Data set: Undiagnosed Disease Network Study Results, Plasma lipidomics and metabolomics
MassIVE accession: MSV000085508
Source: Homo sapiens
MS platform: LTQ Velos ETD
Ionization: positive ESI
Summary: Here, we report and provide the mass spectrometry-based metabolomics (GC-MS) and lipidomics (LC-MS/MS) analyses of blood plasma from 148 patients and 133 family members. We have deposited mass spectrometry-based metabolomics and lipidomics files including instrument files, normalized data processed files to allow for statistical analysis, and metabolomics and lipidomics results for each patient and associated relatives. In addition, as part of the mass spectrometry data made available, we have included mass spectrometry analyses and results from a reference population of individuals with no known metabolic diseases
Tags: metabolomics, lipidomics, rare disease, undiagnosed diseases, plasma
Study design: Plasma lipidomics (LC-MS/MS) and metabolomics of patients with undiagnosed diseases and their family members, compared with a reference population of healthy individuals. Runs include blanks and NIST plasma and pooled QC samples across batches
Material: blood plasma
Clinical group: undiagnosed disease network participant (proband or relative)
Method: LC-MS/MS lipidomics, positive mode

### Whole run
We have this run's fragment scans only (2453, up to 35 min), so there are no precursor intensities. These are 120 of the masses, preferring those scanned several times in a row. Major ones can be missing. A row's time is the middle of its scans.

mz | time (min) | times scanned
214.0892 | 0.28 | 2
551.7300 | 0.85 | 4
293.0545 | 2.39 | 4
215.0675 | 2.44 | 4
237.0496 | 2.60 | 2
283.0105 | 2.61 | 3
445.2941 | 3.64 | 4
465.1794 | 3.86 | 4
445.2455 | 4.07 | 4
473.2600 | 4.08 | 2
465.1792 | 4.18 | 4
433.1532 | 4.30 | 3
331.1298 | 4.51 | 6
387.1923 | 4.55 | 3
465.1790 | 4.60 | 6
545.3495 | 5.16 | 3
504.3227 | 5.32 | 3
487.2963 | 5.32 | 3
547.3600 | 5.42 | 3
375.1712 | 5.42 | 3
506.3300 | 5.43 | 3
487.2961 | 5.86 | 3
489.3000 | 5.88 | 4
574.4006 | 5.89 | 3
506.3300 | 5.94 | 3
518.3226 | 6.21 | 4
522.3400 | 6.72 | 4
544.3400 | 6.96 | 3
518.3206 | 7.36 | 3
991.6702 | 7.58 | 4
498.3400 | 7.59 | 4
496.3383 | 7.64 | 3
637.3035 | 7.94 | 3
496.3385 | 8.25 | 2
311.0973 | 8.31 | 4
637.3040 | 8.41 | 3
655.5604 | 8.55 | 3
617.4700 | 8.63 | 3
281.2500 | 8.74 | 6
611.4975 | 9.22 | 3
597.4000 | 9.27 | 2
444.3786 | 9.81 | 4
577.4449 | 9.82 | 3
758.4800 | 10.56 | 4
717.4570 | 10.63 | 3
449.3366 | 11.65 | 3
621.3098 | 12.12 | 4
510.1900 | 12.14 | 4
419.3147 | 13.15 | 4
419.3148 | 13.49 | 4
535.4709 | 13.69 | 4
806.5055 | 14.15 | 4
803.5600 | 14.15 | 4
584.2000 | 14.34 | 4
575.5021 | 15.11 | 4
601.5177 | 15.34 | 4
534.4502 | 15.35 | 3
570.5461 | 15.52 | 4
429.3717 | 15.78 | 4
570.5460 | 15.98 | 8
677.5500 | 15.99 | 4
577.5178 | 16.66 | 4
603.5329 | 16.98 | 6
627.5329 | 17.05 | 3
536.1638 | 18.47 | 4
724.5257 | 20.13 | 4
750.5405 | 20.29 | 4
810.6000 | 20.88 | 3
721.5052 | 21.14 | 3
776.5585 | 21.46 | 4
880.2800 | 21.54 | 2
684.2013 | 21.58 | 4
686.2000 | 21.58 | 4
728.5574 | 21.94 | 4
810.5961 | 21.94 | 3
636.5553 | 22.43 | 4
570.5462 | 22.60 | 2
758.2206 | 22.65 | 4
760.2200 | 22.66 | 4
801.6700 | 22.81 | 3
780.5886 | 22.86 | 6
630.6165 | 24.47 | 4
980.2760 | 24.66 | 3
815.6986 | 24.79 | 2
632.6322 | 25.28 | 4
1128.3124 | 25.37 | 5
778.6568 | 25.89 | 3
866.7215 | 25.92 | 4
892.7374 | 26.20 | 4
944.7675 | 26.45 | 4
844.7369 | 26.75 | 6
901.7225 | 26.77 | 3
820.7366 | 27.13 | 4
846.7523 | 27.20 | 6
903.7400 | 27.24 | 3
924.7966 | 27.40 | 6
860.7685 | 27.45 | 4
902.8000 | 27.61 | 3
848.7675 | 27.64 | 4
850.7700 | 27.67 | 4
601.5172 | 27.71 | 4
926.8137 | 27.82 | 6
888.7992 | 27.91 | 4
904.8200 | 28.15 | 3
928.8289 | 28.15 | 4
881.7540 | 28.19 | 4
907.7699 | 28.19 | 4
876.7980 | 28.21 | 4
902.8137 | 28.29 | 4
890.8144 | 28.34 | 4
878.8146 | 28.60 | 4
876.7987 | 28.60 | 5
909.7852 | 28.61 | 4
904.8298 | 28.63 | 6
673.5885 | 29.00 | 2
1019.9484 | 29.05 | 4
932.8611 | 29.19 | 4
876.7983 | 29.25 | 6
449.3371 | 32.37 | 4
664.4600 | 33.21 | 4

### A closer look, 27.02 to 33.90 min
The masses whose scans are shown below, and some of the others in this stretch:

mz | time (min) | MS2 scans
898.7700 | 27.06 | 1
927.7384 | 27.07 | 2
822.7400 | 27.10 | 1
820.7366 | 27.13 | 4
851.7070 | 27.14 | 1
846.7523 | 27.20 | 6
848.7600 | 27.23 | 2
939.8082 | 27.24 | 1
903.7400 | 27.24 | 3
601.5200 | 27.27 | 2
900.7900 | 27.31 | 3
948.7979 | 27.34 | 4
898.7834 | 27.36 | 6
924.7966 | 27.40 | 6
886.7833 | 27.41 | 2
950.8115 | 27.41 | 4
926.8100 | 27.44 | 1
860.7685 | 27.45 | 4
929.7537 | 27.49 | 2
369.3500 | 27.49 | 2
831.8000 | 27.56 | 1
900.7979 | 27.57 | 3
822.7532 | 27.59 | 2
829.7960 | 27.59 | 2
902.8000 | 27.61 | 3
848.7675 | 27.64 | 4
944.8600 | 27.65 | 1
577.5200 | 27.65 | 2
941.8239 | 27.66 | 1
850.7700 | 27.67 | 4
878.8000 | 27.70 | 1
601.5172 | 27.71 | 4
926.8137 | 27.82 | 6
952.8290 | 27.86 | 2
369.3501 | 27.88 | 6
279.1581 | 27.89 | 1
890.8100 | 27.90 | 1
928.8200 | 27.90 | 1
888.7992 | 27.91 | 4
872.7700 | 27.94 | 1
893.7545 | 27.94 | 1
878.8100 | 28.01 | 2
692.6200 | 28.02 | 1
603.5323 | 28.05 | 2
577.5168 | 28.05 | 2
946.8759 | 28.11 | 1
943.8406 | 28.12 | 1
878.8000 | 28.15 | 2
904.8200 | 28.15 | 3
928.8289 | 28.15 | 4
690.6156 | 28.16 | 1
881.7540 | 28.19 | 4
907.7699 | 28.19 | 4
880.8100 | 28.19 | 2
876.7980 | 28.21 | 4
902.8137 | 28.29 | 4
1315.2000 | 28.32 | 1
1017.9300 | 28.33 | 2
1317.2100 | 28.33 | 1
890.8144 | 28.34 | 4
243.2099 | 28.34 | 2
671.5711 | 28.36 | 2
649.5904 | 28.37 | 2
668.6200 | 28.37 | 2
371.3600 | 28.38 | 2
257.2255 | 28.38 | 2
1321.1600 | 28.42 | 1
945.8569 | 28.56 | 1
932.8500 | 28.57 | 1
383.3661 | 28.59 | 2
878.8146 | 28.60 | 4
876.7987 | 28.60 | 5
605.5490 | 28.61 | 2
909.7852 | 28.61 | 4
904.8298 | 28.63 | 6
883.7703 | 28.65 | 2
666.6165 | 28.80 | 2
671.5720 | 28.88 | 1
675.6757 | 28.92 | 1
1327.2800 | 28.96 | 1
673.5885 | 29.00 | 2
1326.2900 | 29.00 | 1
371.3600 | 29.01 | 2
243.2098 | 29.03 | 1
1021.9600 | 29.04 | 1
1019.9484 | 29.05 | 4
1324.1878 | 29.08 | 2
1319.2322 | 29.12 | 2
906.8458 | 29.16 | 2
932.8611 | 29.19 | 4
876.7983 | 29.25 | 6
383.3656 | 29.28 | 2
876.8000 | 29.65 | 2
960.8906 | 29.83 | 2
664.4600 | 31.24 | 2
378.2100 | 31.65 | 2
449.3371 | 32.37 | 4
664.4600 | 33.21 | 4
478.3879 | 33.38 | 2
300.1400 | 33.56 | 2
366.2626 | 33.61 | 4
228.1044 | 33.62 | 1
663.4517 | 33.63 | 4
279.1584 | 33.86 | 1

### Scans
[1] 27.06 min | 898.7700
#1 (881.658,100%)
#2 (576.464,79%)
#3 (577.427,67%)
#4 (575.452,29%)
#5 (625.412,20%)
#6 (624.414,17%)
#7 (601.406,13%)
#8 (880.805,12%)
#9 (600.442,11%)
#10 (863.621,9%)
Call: Ion formula probably C57H102NO6+. What was isolated is the M+2 isotope of that ion.

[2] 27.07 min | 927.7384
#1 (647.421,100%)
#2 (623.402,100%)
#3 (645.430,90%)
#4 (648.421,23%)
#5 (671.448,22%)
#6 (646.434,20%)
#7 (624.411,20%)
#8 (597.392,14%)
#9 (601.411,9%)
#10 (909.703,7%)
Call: Ion formula C59H100NaO6+; adduct and structure open. This scan alone may not settle the call. Some main peaks are unassigned, so the spectrum may be mixed.

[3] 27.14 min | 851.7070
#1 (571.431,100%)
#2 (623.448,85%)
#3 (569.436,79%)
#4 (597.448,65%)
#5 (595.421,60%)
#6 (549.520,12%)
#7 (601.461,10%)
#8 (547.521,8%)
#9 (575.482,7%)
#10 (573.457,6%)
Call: Ion formula C53H96NaO6+; adduct and structure open. This scan alone may not settle the call.

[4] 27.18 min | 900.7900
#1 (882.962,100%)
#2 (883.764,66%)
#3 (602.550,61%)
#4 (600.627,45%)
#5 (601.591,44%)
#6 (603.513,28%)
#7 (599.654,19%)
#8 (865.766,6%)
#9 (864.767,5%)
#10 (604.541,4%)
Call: Ion formula probably C57H104NO6+. What was isolated is the M+2 isotope of that ion.

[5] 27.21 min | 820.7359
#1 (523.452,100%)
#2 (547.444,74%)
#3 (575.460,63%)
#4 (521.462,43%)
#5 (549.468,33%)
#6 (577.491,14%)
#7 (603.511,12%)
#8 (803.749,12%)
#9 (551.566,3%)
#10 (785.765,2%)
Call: Ion formula probably C51H98NO6+. Some main peaks are unassigned, so the spectrum may be mixed.

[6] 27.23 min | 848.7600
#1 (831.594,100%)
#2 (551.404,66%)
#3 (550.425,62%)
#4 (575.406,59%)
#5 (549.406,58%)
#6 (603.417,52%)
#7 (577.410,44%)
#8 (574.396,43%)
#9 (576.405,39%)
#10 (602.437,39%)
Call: Ion formula probably C53H100NO6+. What was isolated is the M+2 isotope of that ion.

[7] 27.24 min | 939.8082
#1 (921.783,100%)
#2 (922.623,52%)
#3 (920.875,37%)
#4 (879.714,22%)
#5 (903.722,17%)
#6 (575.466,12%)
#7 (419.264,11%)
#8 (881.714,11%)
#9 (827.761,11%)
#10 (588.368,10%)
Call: Ion formula probably C59H107N2O6+. This ion alone may not settle the call.

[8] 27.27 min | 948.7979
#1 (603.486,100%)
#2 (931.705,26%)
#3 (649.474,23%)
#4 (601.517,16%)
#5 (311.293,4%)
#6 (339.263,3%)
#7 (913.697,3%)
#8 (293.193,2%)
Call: Ion formula C61H106NO6+; adduct and structure open. Class: Glycerolipids. This scan alone may not settle the call.
Assigned peaks:
- m/z 603.486 C37H65NO5+•
- m/z 601.517 C39H69O4+

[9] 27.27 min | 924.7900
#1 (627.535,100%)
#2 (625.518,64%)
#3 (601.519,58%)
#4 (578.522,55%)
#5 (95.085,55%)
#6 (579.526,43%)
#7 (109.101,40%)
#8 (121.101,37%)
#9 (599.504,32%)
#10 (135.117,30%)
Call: Ion formula probably C59H104NO6+.

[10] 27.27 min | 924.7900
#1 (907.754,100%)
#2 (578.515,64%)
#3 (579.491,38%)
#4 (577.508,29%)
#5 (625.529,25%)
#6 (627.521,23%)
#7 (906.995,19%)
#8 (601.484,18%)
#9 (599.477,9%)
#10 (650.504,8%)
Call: Ion formula C59H104NO6+; adduct and structure open. Class: Glycerolipids. What was isolated is the M+2 isotope of that ion.

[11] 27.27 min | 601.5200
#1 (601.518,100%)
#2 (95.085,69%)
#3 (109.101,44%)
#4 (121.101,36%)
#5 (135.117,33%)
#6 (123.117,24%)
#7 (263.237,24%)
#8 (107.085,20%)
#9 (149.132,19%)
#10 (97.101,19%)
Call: Likely formula C39H70O5 ([M+H-H2O]+, ion C39H69O4+).
Assigned peaks:
- m/z 601.518 C39H69O4+ (precursor)
- m/z 263.237 C18H31O+
- m/z 149.132 C11H17+
- m/z 135.117 C10H15+
- m/z 123.117 C9H15+
- m/z 121.101 C9H13+
- m/z 109.101 C8H13+
- m/z 107.085 C8H11+
- m/z 97.101 C7H13+
- m/z 95.085 C7H11+

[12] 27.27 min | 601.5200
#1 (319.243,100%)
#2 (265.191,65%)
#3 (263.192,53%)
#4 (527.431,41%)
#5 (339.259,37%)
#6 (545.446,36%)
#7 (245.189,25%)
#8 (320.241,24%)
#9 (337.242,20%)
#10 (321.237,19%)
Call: Ion formula probably C39H69O4+. This scan alone may not settle the call. Some main peaks are unassigned, so the spectrum may be mixed.

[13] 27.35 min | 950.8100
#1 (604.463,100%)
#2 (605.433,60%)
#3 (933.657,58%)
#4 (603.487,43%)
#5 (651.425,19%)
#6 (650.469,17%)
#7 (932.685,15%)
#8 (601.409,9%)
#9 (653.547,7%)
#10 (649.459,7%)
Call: Ion formula probably C61H108NO6+. This scan alone may not settle the call. Some main peaks are unassigned, so the spectrum may be mixed.

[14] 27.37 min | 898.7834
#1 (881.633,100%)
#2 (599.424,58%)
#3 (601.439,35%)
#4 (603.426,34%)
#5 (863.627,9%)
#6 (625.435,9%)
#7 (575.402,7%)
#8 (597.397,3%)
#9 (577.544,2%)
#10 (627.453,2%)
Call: Ion formula probably C57H104NO6+. Some main peaks are unassigned, so the spectrum may be mixed.

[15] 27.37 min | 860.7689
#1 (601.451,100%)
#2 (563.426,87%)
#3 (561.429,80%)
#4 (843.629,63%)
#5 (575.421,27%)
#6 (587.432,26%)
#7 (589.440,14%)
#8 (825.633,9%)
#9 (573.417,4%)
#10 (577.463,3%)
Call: Ion formula C54H102NO6+; adduct and structure open. This scan alone may not settle the call. Some main peaks are unassigned, so the spectrum may be mixed.

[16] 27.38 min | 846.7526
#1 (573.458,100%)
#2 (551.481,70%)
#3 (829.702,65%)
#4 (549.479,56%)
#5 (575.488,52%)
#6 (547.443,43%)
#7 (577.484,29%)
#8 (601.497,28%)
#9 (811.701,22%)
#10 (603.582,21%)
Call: Ion formula probably C53H100NO6+. Some main peaks are unassigned, so the spectrum may be mixed.

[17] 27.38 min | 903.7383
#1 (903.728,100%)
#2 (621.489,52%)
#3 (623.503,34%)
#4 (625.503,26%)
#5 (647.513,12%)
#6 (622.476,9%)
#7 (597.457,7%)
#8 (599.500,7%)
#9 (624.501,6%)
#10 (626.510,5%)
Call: Likely formula C57H100O6 ([M+Na]+, ion C57H100NaO6+). Class: Glycerolipids. This scan alone may not settle the call.
Assigned peaks:
- m/z 623.503 C41H67O4+
- m/z 621.489 C41H65O4+
- m/z 599.500 C37H68NaO4+

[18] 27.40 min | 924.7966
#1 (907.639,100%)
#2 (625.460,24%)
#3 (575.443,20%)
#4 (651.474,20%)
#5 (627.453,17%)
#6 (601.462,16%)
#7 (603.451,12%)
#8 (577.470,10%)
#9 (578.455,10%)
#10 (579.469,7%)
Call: Ion formula C59H106NO6+; adduct and structure open. This scan alone may not settle the call. Some main peaks are unassigned, so the spectrum may be mixed.

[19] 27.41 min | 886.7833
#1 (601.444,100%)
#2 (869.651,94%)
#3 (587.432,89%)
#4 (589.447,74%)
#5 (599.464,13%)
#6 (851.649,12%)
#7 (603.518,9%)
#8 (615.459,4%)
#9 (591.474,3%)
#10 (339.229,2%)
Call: Ion formula probably C56H104NO6+. Some main peaks are unassigned, so the spectrum may be mixed.

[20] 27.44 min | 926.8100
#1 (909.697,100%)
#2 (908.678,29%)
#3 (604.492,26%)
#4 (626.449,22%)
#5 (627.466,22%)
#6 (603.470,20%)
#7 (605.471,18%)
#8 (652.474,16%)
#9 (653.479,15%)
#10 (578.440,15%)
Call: Ion formula probably C59H106NO6+. What was isolated is the M+2 isotope of that ion.

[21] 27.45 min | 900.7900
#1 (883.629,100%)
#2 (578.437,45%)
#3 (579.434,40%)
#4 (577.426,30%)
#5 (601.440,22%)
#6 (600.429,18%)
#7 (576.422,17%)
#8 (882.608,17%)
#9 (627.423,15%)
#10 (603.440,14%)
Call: Ion formula probably C57H104NO6+. What was isolated is the M+2 isotope of that ion.

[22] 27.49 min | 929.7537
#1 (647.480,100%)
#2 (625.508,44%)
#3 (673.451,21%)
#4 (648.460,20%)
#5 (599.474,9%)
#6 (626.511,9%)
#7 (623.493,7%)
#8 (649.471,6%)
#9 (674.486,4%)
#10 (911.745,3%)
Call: Ion formula C59H102NaO6+; adduct and structure open. This scan alone may not settle the call. Some main peaks are unassigned, so the spectrum may be mixed.

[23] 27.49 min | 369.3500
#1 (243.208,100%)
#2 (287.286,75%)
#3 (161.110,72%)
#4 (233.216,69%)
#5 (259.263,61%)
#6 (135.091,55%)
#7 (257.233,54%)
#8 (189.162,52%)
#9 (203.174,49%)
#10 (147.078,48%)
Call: Ion formula probably C27H45+. This scan alone may not settle the call. Some main peaks are unassigned, so the spectrum may be mixed.

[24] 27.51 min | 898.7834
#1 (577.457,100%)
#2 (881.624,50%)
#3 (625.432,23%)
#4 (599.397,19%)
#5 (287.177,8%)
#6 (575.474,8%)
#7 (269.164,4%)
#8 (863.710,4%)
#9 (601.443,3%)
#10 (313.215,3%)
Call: Ion formula probably C57H104NO6+. Some main peaks are unassigned, so the spectrum may be mixed.

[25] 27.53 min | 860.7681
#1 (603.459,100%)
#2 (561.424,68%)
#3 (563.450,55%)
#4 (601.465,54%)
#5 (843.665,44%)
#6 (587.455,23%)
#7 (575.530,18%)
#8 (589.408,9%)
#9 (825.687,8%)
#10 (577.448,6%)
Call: Ion formula C54H102NO6+; adduct and structure open. This scan alone may not settle the call. Some main peaks are unassigned, so the spectrum may be mixed.

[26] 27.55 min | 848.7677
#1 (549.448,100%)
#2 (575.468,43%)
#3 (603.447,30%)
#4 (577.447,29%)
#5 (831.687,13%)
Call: Ion formula probably C53H102NO6+. Some main peaks are unassigned, so the spectrum may be mixed.

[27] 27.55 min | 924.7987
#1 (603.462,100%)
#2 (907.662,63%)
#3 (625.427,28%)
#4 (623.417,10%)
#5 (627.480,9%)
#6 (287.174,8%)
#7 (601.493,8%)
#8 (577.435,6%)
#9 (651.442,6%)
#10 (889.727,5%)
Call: Ion formula probably C59H106NO6+. Some main peaks are unassigned, so the spectrum may be mixed.

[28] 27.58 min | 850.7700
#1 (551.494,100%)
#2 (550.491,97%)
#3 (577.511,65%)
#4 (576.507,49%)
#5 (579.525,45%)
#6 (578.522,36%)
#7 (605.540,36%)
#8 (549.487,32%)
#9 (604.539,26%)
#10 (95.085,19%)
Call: By mass alone: 95.085 C7H11+. No confident formula. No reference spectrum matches.

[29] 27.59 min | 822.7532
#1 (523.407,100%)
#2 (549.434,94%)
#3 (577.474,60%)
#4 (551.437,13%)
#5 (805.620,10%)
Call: Ion formula probably C51H100NO6+. Some main peaks are unassigned, so the spectrum may be mixed.

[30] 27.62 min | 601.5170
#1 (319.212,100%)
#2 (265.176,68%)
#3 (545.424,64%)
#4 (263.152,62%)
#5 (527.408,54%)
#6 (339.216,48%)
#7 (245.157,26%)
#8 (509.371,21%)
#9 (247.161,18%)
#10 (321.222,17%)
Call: Ion formula probably C39H69O4+. This scan alone may not settle the call. Some main peaks are unassigned, so the spectrum may be mixed.

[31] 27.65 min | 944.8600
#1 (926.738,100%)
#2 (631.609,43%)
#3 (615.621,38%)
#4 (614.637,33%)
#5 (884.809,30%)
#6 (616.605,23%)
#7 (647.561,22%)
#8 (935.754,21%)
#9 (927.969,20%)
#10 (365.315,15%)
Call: Ion formula probably C60H114NO6+.

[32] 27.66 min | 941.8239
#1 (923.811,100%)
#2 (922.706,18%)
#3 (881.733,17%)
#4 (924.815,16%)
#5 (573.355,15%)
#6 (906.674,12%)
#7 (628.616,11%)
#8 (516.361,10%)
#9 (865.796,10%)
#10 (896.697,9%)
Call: Ion formula probably C59H109N2O6+. This ion alone may not settle the call.

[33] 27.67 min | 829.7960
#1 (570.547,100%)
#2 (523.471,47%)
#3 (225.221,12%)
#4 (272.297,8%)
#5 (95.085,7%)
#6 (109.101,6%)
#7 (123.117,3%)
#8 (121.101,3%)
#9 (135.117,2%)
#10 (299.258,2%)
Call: By mass alone: 109.101 C8H13+, 95.085 C7H11+. No confident formula. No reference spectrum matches.

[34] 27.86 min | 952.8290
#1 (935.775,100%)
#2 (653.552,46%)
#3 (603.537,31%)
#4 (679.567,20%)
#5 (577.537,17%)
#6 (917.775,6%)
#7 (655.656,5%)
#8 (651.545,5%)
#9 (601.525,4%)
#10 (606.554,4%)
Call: Ion formula C61H110NO6+; adduct and structure open.

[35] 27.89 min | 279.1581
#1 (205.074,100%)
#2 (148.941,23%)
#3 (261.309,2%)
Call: Ion formula C16H23O4+; adduct and structure open. This scan alone may not settle the call. Some main peaks are unassigned, so the spectrum may be mixed.

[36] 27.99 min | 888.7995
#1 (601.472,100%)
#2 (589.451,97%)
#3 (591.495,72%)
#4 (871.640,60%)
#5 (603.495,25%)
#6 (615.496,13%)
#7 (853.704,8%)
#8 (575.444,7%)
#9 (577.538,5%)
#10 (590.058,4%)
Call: Ion formula probably C56H106NO6+. Some main peaks are unassigned, so the spectrum may be mixed.

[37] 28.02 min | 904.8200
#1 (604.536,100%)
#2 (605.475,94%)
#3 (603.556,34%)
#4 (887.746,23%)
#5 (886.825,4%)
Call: Ion formula probably C57H108NO6+. What was isolated is the M+2 isotope of that ion.

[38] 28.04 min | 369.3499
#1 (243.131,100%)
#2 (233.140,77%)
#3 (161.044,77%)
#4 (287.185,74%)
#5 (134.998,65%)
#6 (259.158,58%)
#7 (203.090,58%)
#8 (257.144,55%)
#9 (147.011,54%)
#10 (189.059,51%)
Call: Ion formula C27H45+; adduct and structure open. This scan alone may not settle the call. Some main peaks are unassigned, so the spectrum may be mixed.

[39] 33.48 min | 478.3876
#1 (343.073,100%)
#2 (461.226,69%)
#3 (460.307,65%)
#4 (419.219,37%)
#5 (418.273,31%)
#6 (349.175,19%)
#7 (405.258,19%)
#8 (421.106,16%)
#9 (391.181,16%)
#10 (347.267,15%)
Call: Ion formula probably C29H52NO4+. Some main peaks are unassigned, so the spectrum may be mixed.

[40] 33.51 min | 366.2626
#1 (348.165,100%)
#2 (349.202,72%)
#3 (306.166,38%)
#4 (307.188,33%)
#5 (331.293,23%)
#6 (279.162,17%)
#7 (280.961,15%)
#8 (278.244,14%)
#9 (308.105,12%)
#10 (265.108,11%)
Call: Ion formula probably C21H36NO4+. Some main peaks are unassigned, so the spectrum may be mixed.

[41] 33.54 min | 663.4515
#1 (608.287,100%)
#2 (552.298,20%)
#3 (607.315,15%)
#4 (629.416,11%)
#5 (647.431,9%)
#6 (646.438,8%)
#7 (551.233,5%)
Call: Ion formula C42H64O4P+; adduct and structure open. This scan alone may not settle the call. Some main peaks are unassigned, so the spectrum may be mixed.

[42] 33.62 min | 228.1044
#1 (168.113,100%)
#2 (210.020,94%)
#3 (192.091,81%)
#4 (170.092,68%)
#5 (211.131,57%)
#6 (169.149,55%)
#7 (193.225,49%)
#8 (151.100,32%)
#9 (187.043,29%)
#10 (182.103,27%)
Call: Ion formula probably C11H18NO2S+. This scan alone may not settle the call. Some main peaks are unassigned, so the spectrum may be mixed.

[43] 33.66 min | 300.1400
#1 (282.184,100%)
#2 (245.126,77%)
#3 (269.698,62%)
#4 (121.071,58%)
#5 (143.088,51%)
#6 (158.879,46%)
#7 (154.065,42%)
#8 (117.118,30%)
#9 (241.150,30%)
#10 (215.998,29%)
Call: By mass alone: 154.065 C11H8N+. No confident formula. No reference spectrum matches.

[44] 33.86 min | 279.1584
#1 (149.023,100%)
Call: Likely formula C16H22O4 ([M+H]+, ion C16H23O4+). Class: Benzene and substituted derivatives.
Chance of each structure for C16H22O4 [M+H]+:
- Dibutyl phthalate, CCCCOC(=O)c1ccccc1C(=O)OCCCC, p=0.27
- Diisobutyl phthalate, CC(C)COC(=O)c1ccccc1C(=O)OCC(C)C, p=0.07
- Octyl hydrogen phthalate, CCCCCCCCOC(=O)c1ccccc1C(=O)O, p=0.07
- not listed, p=0.59
Assigned peaks:
- m/z 149.023 C8H5O3+

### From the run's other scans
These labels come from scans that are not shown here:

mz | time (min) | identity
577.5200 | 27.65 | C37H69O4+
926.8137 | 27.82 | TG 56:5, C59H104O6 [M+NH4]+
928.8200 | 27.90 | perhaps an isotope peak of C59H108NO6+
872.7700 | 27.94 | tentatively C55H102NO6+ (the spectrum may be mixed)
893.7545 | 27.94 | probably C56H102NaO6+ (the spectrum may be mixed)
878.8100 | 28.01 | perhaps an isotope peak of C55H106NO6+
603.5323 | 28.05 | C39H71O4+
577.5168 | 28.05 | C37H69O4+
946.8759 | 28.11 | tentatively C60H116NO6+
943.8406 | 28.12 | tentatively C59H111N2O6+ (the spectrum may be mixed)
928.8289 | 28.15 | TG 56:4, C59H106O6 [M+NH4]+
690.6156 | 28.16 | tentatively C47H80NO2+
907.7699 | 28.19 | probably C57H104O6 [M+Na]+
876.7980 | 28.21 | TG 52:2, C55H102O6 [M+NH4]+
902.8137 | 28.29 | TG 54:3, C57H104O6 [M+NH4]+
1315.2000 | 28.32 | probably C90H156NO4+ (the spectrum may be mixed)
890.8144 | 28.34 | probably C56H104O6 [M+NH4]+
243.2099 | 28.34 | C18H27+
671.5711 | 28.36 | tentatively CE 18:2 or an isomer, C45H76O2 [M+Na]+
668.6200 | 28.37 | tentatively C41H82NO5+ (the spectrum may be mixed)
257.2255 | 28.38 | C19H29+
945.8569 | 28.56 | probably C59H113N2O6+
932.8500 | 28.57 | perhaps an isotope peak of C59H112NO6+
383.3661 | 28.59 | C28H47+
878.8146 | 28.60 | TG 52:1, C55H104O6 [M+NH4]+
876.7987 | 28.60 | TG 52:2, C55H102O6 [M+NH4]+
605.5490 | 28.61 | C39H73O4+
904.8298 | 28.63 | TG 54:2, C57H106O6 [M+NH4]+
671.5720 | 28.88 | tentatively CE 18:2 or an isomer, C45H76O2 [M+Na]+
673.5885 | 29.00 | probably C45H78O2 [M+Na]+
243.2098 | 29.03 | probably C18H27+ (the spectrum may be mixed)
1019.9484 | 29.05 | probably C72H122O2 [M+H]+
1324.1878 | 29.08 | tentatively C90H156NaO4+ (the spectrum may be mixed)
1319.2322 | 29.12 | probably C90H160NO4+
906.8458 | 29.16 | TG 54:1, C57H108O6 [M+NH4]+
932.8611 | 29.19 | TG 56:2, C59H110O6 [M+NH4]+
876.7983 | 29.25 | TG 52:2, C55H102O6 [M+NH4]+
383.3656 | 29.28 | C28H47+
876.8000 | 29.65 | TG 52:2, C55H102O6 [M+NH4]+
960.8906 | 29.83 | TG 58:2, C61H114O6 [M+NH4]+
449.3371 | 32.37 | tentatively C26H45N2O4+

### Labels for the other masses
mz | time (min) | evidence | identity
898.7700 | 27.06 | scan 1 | perhaps an isotope peak of C57H102NO6+
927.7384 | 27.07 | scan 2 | probably C59H100NaO6+ (the spectrum may be mixed)
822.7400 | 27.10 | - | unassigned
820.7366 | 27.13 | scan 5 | tentatively C51H98NO6+ (the spectrum may be mixed)
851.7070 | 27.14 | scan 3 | probably C53H96NaO6+
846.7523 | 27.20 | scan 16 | tentatively C53H100NO6+ (the spectrum may be mixed)
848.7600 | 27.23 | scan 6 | perhaps an isotope peak of C53H100NO6+
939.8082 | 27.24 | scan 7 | tentatively C59H107N2O6+
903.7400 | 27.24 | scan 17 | probably C57H100O6 [M+Na]+
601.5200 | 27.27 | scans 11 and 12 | probably C39H70O5 [M+H-H2O]+
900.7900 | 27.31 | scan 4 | perhaps an isotope peak of C57H104NO6+
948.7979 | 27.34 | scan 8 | probably C61H106NO6+
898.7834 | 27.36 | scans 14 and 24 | tentatively C57H104NO6+ (the spectrum may be mixed)
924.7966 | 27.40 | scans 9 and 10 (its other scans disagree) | perhaps an isotope peak of C59H104NO6+
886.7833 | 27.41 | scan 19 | tentatively C56H104NO6+ (the spectrum may be mixed)
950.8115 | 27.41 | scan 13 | tentatively C61H108NO6+ (the spectrum may be mixed)
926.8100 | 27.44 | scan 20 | perhaps an isotope peak of C59H106NO6+
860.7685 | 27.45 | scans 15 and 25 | probably C54H102NO6+ (the spectrum may be mixed)
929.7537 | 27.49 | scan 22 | probably C59H102NaO6+ (the spectrum may be mixed)
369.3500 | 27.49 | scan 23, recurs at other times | tentatively C27H45+ (the spectrum may be mixed) (perhaps background, or a peak's tail)
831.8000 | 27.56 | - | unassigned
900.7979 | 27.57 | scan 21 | perhaps an isotope peak of C57H104NO6+
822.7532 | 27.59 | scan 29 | tentatively C51H100NO6+ (the spectrum may be mixed)
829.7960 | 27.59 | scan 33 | unassigned
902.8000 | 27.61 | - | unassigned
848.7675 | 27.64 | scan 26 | tentatively C53H102NO6+ (the spectrum may be mixed)
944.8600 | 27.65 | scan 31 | tentatively C60H114NO6+
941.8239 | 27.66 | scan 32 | tentatively C59H109N2O6+
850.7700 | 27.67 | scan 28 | unassigned
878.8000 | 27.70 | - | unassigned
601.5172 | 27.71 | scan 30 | tentatively C39H69O4+ (the spectrum may be mixed)
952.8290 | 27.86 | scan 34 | probably C61H110NO6+
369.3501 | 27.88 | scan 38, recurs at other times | probably C27H45+ (the spectrum may be mixed) (perhaps background, or a peak's tail)
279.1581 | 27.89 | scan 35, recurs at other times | probably C16H23O4+ (the spectrum may be mixed) (perhaps background, or a peak's tail)
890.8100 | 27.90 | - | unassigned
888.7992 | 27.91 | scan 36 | tentatively C56H106NO6+ (the spectrum may be mixed)
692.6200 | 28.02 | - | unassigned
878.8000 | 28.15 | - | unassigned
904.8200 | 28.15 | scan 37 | perhaps an isotope peak of C57H108NO6+
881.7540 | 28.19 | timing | probably [M+Na]+ of the molecule that gives 876.7980 (TG 52:2)
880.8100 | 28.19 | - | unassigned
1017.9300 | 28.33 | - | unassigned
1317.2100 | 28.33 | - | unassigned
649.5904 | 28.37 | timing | probably [M+H]+ of the molecule that gives 671.5711 (tentatively CE 18:2 or an isomer)
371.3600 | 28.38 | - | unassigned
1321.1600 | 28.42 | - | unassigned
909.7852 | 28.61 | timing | probably [M+Na]+ of the molecule that gives 904.8298 (TG 54:2)
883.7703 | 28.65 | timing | probably [M+Na]+ of the molecule that gives 878.8146 (TG 52:1)
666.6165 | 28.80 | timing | probably [M+NH4]+ of the molecule that gives 671.5720 (tentatively CE 18:2 or an isomer)
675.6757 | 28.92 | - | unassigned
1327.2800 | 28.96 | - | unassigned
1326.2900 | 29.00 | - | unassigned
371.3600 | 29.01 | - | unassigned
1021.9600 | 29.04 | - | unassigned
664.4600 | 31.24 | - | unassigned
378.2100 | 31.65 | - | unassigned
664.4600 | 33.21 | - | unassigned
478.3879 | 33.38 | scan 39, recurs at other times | tentatively C29H52NO4+ (the spectrum may be mixed) (perhaps background, or a peak's tail)
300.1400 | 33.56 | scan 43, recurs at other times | unassigned (perhaps background, or a peak's tail)
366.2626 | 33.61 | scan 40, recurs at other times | tentatively C21H36NO4+ (the spectrum may be mixed) (perhaps background, or a peak's tail)
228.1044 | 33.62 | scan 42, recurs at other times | tentatively C11H18NO2S+ (the spectrum may be mixed) (perhaps background, or a peak's tail)
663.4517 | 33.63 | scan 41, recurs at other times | probably C42H64O4P+ (the spectrum may be mixed) (perhaps background, or a peak's tail)
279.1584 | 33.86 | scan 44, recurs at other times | probably C16H22O4 [M+H]+ (perhaps background, or a peak's tail)

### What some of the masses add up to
- At 28.21 min, 2 masses probably come from one molecule, TG 52:2 (C55H102O6): 876.7980 [M+NH4]+ and 881.7540 [M+Na]+.
- At 28.36 min, 2 masses probably come from one molecule, tentatively CE 18:2 or an isomer (C45H76O2): 671.5711 [M+Na]+ and 649.5904 [M+H]+.
- At 28.60 min, 2 masses probably come from one molecule, TG 52:1 (C55H104O6): 878.8146 [M+NH4]+ and 883.7703 [M+Na]+.
- At 28.63 min, 2 masses probably come from one molecule, TG 54:2 (C57H106O6): 904.8298 [M+NH4]+ and 909.7852 [M+Na]+.
- At 28.88 min, 2 masses probably come from one molecule, tentatively CE 18:2 or an isomer (C45H76O2): 671.5720 [M+Na]+ and 666.6165 [M+NH4]+.